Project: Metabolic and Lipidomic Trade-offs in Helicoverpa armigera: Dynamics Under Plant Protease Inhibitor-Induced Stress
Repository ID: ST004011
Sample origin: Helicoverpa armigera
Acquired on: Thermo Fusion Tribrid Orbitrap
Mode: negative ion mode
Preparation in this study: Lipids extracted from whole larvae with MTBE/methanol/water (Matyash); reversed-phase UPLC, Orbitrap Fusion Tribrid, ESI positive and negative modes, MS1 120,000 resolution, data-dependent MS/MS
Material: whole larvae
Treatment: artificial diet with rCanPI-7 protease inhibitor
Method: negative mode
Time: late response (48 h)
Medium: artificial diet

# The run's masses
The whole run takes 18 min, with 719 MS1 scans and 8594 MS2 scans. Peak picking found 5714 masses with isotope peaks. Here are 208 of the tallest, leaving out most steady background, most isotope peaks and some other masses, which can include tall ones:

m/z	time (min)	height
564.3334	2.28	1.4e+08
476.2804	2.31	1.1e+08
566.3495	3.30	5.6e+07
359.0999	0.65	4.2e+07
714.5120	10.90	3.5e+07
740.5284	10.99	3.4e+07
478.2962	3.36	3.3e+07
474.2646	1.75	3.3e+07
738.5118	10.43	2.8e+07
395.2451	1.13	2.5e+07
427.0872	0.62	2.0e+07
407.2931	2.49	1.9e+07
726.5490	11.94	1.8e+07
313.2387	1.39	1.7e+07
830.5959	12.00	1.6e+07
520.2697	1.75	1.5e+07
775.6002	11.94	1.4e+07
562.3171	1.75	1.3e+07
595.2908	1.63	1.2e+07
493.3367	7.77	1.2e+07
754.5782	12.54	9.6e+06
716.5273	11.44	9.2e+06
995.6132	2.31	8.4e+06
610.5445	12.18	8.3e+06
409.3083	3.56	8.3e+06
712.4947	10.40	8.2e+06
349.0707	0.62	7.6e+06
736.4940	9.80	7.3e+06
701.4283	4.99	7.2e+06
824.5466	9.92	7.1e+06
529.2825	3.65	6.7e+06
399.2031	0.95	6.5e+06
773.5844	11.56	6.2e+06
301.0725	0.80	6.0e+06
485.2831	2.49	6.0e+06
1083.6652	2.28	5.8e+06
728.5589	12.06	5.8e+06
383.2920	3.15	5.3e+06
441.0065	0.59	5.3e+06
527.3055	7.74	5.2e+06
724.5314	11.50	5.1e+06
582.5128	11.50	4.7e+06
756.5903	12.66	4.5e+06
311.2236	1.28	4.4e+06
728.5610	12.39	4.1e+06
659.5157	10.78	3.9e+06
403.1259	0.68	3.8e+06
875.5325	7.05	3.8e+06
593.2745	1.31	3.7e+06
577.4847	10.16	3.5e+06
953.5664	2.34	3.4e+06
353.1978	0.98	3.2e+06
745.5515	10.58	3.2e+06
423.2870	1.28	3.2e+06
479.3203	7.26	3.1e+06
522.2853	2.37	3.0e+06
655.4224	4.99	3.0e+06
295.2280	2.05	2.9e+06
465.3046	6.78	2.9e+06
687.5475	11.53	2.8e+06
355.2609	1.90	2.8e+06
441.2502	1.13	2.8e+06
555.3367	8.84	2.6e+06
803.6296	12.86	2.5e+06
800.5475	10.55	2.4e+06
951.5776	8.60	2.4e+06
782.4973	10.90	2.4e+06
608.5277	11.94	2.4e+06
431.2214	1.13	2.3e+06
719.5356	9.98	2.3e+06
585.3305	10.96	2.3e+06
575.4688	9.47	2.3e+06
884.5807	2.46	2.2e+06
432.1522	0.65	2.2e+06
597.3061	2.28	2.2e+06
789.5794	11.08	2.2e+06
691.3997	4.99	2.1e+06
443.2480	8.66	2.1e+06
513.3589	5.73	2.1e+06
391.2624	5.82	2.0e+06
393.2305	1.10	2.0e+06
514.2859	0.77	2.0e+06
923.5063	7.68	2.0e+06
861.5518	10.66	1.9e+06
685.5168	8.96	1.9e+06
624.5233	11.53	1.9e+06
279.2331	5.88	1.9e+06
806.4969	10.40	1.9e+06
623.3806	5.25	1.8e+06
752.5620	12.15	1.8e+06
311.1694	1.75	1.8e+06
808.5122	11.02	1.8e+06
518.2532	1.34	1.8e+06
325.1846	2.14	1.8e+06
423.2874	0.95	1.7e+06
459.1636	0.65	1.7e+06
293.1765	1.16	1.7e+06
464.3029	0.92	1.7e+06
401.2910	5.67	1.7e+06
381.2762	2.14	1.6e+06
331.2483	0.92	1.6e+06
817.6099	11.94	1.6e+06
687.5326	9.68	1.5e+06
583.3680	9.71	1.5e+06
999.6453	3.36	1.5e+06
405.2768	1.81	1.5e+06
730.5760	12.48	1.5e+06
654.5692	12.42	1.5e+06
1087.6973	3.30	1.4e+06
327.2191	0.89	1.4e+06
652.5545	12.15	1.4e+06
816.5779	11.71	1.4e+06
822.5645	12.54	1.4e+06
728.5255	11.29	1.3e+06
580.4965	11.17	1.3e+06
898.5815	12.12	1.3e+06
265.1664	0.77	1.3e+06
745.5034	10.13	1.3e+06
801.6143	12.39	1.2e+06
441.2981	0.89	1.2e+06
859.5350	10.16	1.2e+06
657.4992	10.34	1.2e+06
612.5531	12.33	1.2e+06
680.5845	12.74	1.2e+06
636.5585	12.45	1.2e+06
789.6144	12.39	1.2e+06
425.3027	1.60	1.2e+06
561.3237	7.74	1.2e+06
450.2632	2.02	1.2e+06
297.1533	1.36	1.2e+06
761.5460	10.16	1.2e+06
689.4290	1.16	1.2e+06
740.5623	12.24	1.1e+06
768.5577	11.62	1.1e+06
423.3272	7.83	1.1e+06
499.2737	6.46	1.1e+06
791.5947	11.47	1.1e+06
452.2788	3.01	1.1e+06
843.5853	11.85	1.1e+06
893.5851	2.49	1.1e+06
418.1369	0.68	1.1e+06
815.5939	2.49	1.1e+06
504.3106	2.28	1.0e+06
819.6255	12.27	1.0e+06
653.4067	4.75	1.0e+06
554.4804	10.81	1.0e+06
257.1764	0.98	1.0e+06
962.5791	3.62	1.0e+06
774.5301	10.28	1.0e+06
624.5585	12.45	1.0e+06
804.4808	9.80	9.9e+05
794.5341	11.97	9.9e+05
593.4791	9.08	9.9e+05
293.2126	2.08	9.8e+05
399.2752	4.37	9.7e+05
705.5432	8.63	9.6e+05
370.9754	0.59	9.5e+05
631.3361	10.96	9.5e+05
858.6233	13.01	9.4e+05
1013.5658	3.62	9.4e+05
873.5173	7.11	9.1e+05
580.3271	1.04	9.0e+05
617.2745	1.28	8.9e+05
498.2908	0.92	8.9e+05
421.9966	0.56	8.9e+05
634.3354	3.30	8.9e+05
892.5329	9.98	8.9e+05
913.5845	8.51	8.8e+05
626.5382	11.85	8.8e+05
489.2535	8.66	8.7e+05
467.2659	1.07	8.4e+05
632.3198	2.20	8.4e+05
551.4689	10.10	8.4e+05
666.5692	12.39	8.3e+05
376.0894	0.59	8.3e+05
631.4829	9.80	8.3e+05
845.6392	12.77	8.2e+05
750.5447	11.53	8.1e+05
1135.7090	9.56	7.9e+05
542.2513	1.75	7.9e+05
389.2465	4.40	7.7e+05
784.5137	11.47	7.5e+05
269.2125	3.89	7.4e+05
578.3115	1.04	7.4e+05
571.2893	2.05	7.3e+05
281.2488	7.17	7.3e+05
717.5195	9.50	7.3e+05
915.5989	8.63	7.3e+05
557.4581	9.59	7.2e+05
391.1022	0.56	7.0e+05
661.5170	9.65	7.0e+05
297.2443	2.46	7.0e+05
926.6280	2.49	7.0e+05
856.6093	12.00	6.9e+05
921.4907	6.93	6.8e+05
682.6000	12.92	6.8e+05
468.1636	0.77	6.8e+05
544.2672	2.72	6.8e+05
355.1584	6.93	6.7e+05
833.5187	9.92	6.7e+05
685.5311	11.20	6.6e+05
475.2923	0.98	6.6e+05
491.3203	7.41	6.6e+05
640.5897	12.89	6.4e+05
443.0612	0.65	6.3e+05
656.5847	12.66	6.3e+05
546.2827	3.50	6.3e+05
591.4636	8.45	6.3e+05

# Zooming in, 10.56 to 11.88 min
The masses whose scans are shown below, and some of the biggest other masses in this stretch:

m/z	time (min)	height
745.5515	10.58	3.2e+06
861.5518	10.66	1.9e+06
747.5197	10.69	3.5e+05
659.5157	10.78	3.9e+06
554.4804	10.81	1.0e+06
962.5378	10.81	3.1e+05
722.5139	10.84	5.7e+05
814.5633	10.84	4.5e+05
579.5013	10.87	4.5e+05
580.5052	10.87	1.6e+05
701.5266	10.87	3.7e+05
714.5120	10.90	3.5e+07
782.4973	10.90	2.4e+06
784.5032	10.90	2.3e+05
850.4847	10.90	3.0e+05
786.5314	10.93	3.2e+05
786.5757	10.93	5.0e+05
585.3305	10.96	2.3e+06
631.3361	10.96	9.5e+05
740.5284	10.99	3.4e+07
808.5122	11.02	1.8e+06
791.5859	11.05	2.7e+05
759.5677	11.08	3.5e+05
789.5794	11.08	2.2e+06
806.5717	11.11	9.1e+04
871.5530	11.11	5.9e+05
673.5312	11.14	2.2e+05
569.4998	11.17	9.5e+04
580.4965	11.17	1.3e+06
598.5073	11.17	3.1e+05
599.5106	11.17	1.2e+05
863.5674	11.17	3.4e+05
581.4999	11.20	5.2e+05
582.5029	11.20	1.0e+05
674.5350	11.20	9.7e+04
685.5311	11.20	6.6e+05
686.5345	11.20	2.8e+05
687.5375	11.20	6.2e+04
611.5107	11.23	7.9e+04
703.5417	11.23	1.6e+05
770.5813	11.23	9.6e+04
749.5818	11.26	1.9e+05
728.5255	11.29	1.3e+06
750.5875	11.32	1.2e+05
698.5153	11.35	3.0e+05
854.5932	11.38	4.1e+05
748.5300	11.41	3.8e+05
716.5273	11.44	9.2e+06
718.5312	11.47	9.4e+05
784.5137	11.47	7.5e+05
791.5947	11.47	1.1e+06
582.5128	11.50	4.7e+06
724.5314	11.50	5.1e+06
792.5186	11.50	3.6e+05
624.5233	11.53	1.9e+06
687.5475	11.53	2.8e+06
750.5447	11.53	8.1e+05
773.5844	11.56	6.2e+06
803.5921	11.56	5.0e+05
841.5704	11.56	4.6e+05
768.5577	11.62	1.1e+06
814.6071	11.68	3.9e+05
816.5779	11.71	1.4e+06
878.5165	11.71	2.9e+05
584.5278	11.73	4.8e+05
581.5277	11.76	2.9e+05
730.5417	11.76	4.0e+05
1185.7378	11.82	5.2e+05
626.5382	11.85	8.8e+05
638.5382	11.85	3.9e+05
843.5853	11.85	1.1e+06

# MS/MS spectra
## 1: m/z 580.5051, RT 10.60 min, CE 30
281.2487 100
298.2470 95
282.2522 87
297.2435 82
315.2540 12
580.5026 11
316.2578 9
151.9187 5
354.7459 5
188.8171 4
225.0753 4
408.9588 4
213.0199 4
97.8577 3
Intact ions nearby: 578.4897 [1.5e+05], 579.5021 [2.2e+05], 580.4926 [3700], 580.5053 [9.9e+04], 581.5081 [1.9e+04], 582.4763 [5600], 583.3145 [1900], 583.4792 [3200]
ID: Ion formula probably C36H67O5-. (p = 0.90) Likely class: Fatty Acyls. The selected precursor is its M+1 isotope peak.

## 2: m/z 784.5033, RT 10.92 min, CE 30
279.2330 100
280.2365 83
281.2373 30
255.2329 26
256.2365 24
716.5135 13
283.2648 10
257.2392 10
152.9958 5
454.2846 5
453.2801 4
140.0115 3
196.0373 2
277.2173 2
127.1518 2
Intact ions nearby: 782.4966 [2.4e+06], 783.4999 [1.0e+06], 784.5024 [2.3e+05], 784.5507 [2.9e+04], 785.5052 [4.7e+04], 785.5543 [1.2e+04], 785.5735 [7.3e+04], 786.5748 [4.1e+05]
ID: Tentatively the lipid PE O-38:6 (C43H76NO7P, [M+Cl]-). This ion alone may not settle the call. (p = 0.57).
Peaks: 454.2846: C22H46ClNO4P- | 283.2648: C18H35O2- | 279.2330: C18H31O2- | 255.2329: C16H31O2-

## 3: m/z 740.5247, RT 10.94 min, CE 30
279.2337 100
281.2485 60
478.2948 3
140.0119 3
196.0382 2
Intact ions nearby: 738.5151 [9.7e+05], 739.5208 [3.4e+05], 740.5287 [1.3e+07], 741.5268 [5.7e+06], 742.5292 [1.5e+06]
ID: Fragments are those of a phosphatidylethanolamine. Mass fits PE 18:1_18:2, C41H76NO8P, as [M-H]-.
Peaks: 281.2485: C18H33O2- | 279.2337: C18H31O2-

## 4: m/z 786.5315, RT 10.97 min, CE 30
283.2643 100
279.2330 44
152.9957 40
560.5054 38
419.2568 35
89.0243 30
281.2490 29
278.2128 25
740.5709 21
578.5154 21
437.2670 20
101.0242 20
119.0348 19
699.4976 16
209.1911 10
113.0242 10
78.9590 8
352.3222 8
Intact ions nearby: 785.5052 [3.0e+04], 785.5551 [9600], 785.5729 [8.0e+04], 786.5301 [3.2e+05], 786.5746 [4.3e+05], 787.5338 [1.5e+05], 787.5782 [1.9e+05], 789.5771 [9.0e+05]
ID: Appears at about the same time as scan 3, and the two masses fit one molecule, C41H76NO8P, as [M-H]- there and [M+HCOO]- here. So this ion is probably C42H77NO10P-.
Peaks: 699.4976: C39H72O8P- | 578.5154: C36H68NO4- | 560.5054: C36H66NO3- | 437.2670: C21H42O7P- | 352.3222: C22H42NO2- | 283.2643: C18H35O2- | 281.2490: C18H33O2- | 279.2330: C18H31O2- | 278.2128: C17H28NO2- | 209.1911: C14H25O- | 152.9957: C3H6O5P- | 119.0348: C4H7O4- | 113.0242: C5H5O3- | 101.0242: C4H5O3- | 89.0243: C3H5O3- | 78.9590: O3P-

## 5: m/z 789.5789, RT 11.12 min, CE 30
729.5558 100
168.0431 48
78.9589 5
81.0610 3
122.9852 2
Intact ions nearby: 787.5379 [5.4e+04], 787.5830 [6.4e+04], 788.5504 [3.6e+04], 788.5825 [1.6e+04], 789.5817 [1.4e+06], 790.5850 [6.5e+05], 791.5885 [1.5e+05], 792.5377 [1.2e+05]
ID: Probably SM 36:2;O3, C41H81N2O7P, as [M+HCOO]-. (p = 0.83).
Peaks: 729.5558: C40H78N2O7P- | 168.0431: C4H11NO4P- | 78.9589: O3P-

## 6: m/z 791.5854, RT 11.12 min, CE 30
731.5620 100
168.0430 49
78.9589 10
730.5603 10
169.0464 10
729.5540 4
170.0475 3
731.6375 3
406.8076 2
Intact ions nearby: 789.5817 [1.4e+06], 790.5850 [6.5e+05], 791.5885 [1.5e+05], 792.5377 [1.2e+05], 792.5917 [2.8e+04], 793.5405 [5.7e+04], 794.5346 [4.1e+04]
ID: Tentatively the lipid SM 36:2;O3 (C41H81N2O7P, [M+HCOO]-). The selected precursor is its M+2 isotope peak. (p = 0.70)

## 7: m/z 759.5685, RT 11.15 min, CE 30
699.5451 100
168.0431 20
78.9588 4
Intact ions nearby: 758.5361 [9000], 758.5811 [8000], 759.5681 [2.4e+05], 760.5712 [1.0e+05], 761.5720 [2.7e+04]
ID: Probably SM 35:2;O2, C40H79N2O6P, as [M+HCOO]-. (p = 0.84).
Peaks: 699.5451: C39H76N2O6P- | 168.0431: C4H11NO4P- | 78.9588: O3P-

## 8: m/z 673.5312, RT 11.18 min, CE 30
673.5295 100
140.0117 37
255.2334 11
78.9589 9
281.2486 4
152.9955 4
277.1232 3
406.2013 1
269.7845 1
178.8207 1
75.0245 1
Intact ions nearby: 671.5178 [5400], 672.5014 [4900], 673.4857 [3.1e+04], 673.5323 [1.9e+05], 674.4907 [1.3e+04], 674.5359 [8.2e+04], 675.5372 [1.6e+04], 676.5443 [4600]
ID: Tentatively the lipid PE-Cer 35:1;O2 (C37H75N2O6P, [M-H]-). (p = 0.66).
Peaks: 673.5295: precursor | 281.2486: C18H33O2- | 255.2334: C16H31O2- | 152.9955: C3H6O5P- | 140.0117: C2H7NO4P- | 78.9589: O3P-

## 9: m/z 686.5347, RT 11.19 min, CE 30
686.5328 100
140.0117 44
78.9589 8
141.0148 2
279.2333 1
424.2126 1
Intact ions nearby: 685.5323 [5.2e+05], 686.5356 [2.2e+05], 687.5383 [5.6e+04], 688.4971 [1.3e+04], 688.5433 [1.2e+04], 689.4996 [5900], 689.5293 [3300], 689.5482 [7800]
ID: Probably PE-Cer 36:2;O2, C38H75N2O6P, as [M-H]-. The selected precursor is its M+1 isotope peak. (p = 0.75)

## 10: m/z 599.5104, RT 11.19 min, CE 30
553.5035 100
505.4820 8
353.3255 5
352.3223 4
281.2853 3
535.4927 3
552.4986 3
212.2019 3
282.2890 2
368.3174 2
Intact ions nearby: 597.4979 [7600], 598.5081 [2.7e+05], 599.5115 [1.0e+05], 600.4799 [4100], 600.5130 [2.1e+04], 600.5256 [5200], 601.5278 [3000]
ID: Composition C35H68NO6-; not identified further. The selected precursor is its M+1 isotope peak.

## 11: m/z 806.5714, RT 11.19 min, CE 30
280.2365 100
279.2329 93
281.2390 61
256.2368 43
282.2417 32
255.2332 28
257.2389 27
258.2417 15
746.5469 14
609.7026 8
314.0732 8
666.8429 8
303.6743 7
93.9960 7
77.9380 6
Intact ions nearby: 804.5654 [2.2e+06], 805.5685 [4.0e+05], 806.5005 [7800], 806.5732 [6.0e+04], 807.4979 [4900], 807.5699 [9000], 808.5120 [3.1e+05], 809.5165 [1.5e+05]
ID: Ion formula probably C46H81NO8P-. (p = 0.81). Likely class: Glycerophospholipids. This ion alone may not settle the call.
Peaks: 746.5469: C44H77NO6P- | 279.2329: C18H31O2- | 255.2332: C16H31O2-

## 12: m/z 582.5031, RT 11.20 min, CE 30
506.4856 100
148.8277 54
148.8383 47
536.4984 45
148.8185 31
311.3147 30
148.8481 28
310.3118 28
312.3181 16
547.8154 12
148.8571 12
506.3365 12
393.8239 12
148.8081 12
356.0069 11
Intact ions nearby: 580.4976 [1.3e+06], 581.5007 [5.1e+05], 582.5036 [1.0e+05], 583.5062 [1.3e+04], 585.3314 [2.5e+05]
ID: Ion formula probably C35H66NO5-. The selected precursor is its M+2 isotope peak.

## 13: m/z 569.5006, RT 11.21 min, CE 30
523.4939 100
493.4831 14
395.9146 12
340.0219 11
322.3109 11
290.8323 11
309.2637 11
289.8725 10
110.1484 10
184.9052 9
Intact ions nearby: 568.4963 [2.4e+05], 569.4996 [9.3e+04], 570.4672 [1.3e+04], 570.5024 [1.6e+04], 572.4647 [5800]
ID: Composition C34H66NO5-; not identified further. (p = 0.95) Likely class: Sphingolipids. The selected precursor is its M+1 isotope peak.

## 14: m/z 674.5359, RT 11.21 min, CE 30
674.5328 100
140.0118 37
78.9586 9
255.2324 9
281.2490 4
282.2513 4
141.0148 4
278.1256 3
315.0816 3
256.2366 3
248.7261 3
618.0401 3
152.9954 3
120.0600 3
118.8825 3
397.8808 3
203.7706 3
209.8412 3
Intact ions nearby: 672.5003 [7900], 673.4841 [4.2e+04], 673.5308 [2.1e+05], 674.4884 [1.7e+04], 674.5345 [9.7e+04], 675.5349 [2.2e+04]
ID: Tentatively the lipid PE-Cer 35:1;O2 (C37H75N2O6P, [M-H]-). The selected precursor is its M+1 isotope peak. (p = 0.68)

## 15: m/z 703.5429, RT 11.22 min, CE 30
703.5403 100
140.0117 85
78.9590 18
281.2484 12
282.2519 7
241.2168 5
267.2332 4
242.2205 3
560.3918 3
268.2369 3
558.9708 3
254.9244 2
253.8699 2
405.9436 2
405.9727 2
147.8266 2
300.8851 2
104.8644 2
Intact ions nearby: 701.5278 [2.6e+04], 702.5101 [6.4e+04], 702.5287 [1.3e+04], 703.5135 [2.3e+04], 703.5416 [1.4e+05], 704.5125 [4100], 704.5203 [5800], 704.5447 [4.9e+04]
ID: Ion formula probably C38H76N2O7P-. This ion alone may not settle the call. (p = 0.58).
Peaks: 703.5403: precursor | 281.2484: C18H33O2- | 267.2332: C17H31O2- | 241.2168: C15H29O2- | 140.0117: C2H7NO4P- | 78.9590: O3P-

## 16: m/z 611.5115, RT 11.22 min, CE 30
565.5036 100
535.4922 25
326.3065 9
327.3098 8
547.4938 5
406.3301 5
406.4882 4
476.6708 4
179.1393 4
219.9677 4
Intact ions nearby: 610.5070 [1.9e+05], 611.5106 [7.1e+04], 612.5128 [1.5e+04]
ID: Ion formula probably C36H68NO6-. The selected precursor is its M+1 isotope peak.

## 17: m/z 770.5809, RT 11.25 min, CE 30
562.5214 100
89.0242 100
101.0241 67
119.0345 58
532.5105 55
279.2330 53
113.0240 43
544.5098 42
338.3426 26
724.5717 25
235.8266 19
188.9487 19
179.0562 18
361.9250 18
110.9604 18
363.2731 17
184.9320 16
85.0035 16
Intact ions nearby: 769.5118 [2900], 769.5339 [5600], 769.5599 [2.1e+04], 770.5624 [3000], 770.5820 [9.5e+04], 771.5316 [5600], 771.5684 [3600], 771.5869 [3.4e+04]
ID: Tentatively the lipid HexCer 36:2;O2 (C42H79NO8, [M+HCOO]-). (p = 0.65).
Peaks: 724.5717: C42H78NO8- | 562.5214: C36H68NO3- | 544.5098: C36H66NO2- | 532.5105: C35H66NO2- | 363.2731: C19H39O6- | 338.3426: C22H44NO- | 279.2330: C18H31O2- | 179.0562: C6H11O6- | 119.0345: C4H7O4- | 113.0240: C5H5O3- | 101.0241: C4H5O3- | 89.0242: C3H5O3-

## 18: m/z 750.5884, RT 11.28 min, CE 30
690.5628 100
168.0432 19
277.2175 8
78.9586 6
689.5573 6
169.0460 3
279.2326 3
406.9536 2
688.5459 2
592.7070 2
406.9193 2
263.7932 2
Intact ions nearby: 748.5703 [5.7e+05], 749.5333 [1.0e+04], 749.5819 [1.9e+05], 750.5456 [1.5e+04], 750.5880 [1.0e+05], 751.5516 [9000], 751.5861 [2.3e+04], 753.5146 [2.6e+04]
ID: Composition C40H82N2O8P-; not identified further. The selected precursor is its M+1 isotope peak.

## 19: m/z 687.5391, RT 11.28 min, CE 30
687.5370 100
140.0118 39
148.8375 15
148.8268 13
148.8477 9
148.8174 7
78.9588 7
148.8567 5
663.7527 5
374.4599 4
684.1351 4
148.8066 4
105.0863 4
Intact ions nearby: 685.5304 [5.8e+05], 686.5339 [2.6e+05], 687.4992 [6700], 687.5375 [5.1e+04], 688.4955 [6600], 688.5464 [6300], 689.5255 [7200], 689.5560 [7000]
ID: Likely inorganic or metal-containing ion. (p = 0.80)

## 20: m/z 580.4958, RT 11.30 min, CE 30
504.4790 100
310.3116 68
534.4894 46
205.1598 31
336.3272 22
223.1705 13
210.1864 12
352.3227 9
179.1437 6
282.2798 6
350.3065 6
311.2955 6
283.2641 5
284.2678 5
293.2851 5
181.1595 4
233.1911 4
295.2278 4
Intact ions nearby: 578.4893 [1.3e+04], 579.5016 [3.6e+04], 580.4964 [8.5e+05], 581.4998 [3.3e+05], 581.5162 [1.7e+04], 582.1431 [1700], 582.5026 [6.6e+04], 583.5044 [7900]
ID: Ion formula probably C35H66NO5-. (p = 0.85). Likely class: Fatty Acyls.
Peaks: 534.4894: C34H64NO3- | 504.4790: C33H62NO2- | 352.3227: C22H42NO2- | 350.3065: C22H40NO2- | 336.3272: C22H42NO- | 311.2955: C20H39O2- | 310.3116: C20H40NO- | 293.2851: C20H37O- | 283.2641: C18H35O2- | 282.2798: C18H36NO- | 223.1705: C14H23O2- | 210.1864: C13H24NO- | 205.1598: C14H21O- | 181.1595: C12H21O- | 179.1437: C12H19O-

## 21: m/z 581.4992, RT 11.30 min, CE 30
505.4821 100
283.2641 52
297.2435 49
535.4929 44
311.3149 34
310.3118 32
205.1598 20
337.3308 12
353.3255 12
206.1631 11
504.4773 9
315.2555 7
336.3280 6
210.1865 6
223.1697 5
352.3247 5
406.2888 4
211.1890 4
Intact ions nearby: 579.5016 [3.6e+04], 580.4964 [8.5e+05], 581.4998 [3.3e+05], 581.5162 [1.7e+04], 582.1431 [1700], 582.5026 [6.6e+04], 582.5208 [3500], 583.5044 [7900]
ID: Ion formula probably C35H66NO5-. The selected precursor is its M+1 isotope peak.

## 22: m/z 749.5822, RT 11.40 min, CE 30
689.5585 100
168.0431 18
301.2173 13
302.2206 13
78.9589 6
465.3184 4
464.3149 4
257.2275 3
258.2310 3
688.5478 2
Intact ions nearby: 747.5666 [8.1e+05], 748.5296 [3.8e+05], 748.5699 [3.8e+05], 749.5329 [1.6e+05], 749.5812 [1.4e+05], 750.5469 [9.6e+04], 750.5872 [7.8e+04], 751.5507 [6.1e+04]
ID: Ion C40H82N2O8P-, likely [M+HCOO]- of C39H81N2O6P; structure open. (p = 0.89) Likely class: Sphingolipids. The spectrum may be mixed.
Peaks: 689.5585: C38H78N2O6P- | 301.2173: C20H29O2- | 168.0431: C4H11NO4P- | 78.9589: O3P-

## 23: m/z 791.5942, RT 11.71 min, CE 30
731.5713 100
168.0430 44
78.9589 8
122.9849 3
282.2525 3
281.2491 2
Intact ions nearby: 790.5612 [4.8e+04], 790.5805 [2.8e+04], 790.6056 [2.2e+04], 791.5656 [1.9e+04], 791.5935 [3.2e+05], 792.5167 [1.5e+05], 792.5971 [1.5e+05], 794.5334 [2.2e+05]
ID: Tentatively the lipid SM 36:1;O3 (C41H83N2O7P, [M+HCOO]-). (p = 0.66).
Peaks: 731.5713: C40H80N2O7P- | 168.0430: C4H11NO4P- | 78.9589: O3P-

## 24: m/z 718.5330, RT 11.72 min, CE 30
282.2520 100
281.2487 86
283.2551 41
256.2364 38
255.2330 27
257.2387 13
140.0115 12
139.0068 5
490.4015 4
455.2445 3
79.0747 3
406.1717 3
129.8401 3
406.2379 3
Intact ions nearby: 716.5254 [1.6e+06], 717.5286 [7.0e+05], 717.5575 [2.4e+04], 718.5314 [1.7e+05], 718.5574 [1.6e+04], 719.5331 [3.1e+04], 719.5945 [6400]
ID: Ion formula probably C39H75NO8P-. The selected precursor is its M+2 isotope peak. (p = 0.81)

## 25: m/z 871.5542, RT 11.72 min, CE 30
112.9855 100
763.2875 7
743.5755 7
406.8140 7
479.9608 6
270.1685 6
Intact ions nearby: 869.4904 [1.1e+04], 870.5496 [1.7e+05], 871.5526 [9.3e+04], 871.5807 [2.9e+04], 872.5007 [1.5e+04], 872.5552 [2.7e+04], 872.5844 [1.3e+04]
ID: Ion formula probably C46H81NO12P-. The selected precursor is its M+1 isotope peak.

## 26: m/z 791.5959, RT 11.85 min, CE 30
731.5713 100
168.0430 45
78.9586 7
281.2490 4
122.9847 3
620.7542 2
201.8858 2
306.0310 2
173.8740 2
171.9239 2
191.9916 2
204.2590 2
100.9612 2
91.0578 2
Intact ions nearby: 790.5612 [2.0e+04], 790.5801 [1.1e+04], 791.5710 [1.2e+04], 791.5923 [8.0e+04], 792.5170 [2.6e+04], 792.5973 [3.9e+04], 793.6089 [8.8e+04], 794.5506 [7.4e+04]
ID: Tentatively the lipid SM 36:1;O3 (C41H83N2O7P, [M+HCOO]-). (p = 0.65).
Peaks: 731.5713: C40H80N2O7P- | 281.2490: C18H33O2- | 168.0430: C4H11NO4P- | 78.9586: O3P-

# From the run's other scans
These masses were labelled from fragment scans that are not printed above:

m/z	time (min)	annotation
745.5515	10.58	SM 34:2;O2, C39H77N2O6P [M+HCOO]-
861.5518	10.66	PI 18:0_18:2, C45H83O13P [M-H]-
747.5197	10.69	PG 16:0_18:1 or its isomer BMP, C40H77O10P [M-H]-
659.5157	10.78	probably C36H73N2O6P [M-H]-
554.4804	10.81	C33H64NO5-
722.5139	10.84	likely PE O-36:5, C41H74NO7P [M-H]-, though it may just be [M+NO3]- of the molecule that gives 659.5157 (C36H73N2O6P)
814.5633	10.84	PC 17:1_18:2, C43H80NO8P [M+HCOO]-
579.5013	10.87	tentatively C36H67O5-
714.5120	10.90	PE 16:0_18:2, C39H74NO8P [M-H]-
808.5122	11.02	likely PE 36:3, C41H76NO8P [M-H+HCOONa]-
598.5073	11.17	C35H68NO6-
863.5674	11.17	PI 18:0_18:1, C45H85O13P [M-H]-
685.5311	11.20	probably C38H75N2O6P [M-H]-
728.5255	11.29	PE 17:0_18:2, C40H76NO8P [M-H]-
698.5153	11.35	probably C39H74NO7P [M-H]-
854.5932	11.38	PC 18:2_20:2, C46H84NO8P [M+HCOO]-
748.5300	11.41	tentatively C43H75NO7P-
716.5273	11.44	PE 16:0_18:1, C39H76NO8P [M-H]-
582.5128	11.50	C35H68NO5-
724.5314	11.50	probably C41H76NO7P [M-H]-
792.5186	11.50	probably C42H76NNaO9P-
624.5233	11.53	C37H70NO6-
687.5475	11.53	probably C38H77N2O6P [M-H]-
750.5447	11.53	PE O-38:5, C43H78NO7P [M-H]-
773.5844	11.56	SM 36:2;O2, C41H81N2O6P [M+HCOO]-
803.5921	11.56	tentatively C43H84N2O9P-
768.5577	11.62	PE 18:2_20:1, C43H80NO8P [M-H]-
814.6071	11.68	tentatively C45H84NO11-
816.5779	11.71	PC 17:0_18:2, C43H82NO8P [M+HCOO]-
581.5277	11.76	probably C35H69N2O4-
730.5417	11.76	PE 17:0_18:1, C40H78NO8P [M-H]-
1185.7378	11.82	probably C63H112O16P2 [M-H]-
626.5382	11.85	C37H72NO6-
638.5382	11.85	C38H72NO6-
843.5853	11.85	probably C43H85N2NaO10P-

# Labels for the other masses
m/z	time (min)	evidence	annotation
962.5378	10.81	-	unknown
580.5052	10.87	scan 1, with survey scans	probably an isotope peak of 579.5013
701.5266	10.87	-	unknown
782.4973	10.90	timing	probably [M-H+HCOONa]- of the molecule that gives 714.5120 (PE 16:0_18:2)
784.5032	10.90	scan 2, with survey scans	probably an isotope peak of 782.4973, and not the ion that its scan alone suggests
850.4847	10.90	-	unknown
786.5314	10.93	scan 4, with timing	probably [M+HCOO]- of the molecule that gives 740.5284 (PE 18:1_18:2)
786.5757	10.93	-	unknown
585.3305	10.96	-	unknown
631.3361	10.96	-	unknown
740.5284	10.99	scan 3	PE 18:1_18:2, C41H76NO8P [M-H]-
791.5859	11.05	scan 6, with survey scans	probably an isotope peak of 789.5794
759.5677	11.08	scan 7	likely SM 35:2;O2, C40H79N2O6P [M+HCOO]-
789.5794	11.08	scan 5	likely SM 36:2;O3, C41H81N2O7P [M+HCOO]-
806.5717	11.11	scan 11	tentatively C46H81NO8P-
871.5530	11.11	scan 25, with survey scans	probably an isotope peak of 870.5497
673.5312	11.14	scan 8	tentatively PE-Cer 35:1;O2, C37H75N2O6P [M-H]-
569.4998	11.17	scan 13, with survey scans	probably an isotope peak of 568.4965
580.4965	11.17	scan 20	tentatively C35H66NO5-
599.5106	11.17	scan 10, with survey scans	probably an isotope peak of 598.5073
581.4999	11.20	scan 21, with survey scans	probably an isotope peak of 580.4965
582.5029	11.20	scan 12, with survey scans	probably an isotope peak of 580.4965
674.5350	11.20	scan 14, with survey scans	probably an isotope peak of 673.5312
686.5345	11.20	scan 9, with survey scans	probably an isotope peak of 685.5311
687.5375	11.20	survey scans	probably an isotope peak of 685.5311
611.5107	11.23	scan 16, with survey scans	probably an isotope peak of 610.5072
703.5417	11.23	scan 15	tentatively C38H76N2O7P-
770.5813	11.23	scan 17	tentatively HexCer 36:2;O2, C42H79NO8 [M+HCOO]-
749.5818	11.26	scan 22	probably C39H81N2O6P [M+HCOO]- (the spectrum may be mixed)
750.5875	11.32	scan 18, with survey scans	probably an isotope peak of 749.5818
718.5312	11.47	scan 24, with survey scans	probably an isotope peak of 716.5273
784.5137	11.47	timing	probably [M-H+HCOONa]- of the molecule that gives 716.5273 (PE 16:0_18:1)
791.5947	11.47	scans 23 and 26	tentatively SM 36:1;O3, C41H83N2O7P [M+HCOO]-
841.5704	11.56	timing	probably [M+HCOO+HCOONa]- of the molecule that gives 773.5844 (SM 36:2;O2)
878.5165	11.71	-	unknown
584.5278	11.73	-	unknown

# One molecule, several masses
- At 10.90 min, 2 masses probably come from one molecule, PE 16:0_18:2 (C39H74NO8P): 714.5120 [M-H]- and 782.4973 [M-H+HCOONa]-.
- At 10.99 min, 2 masses probably come from one molecule, PE 18:1_18:2 (C41H76NO8P): 740.5284 [M-H]- and 786.5314 [M+HCOO]-.
- At 11.44 min, 2 masses probably come from one molecule, PE 16:0_18:1 (C39H76NO8P): 716.5273 [M-H]- and 784.5137 [M-H+HCOONa]-.
- At 11.56 min, 2 masses probably come from one molecule, SM 36:2;O2 (C41H81N2O6P): 773.5844 [M+HCOO]- and 841.5704 [M+HCOO+HCOONa]-.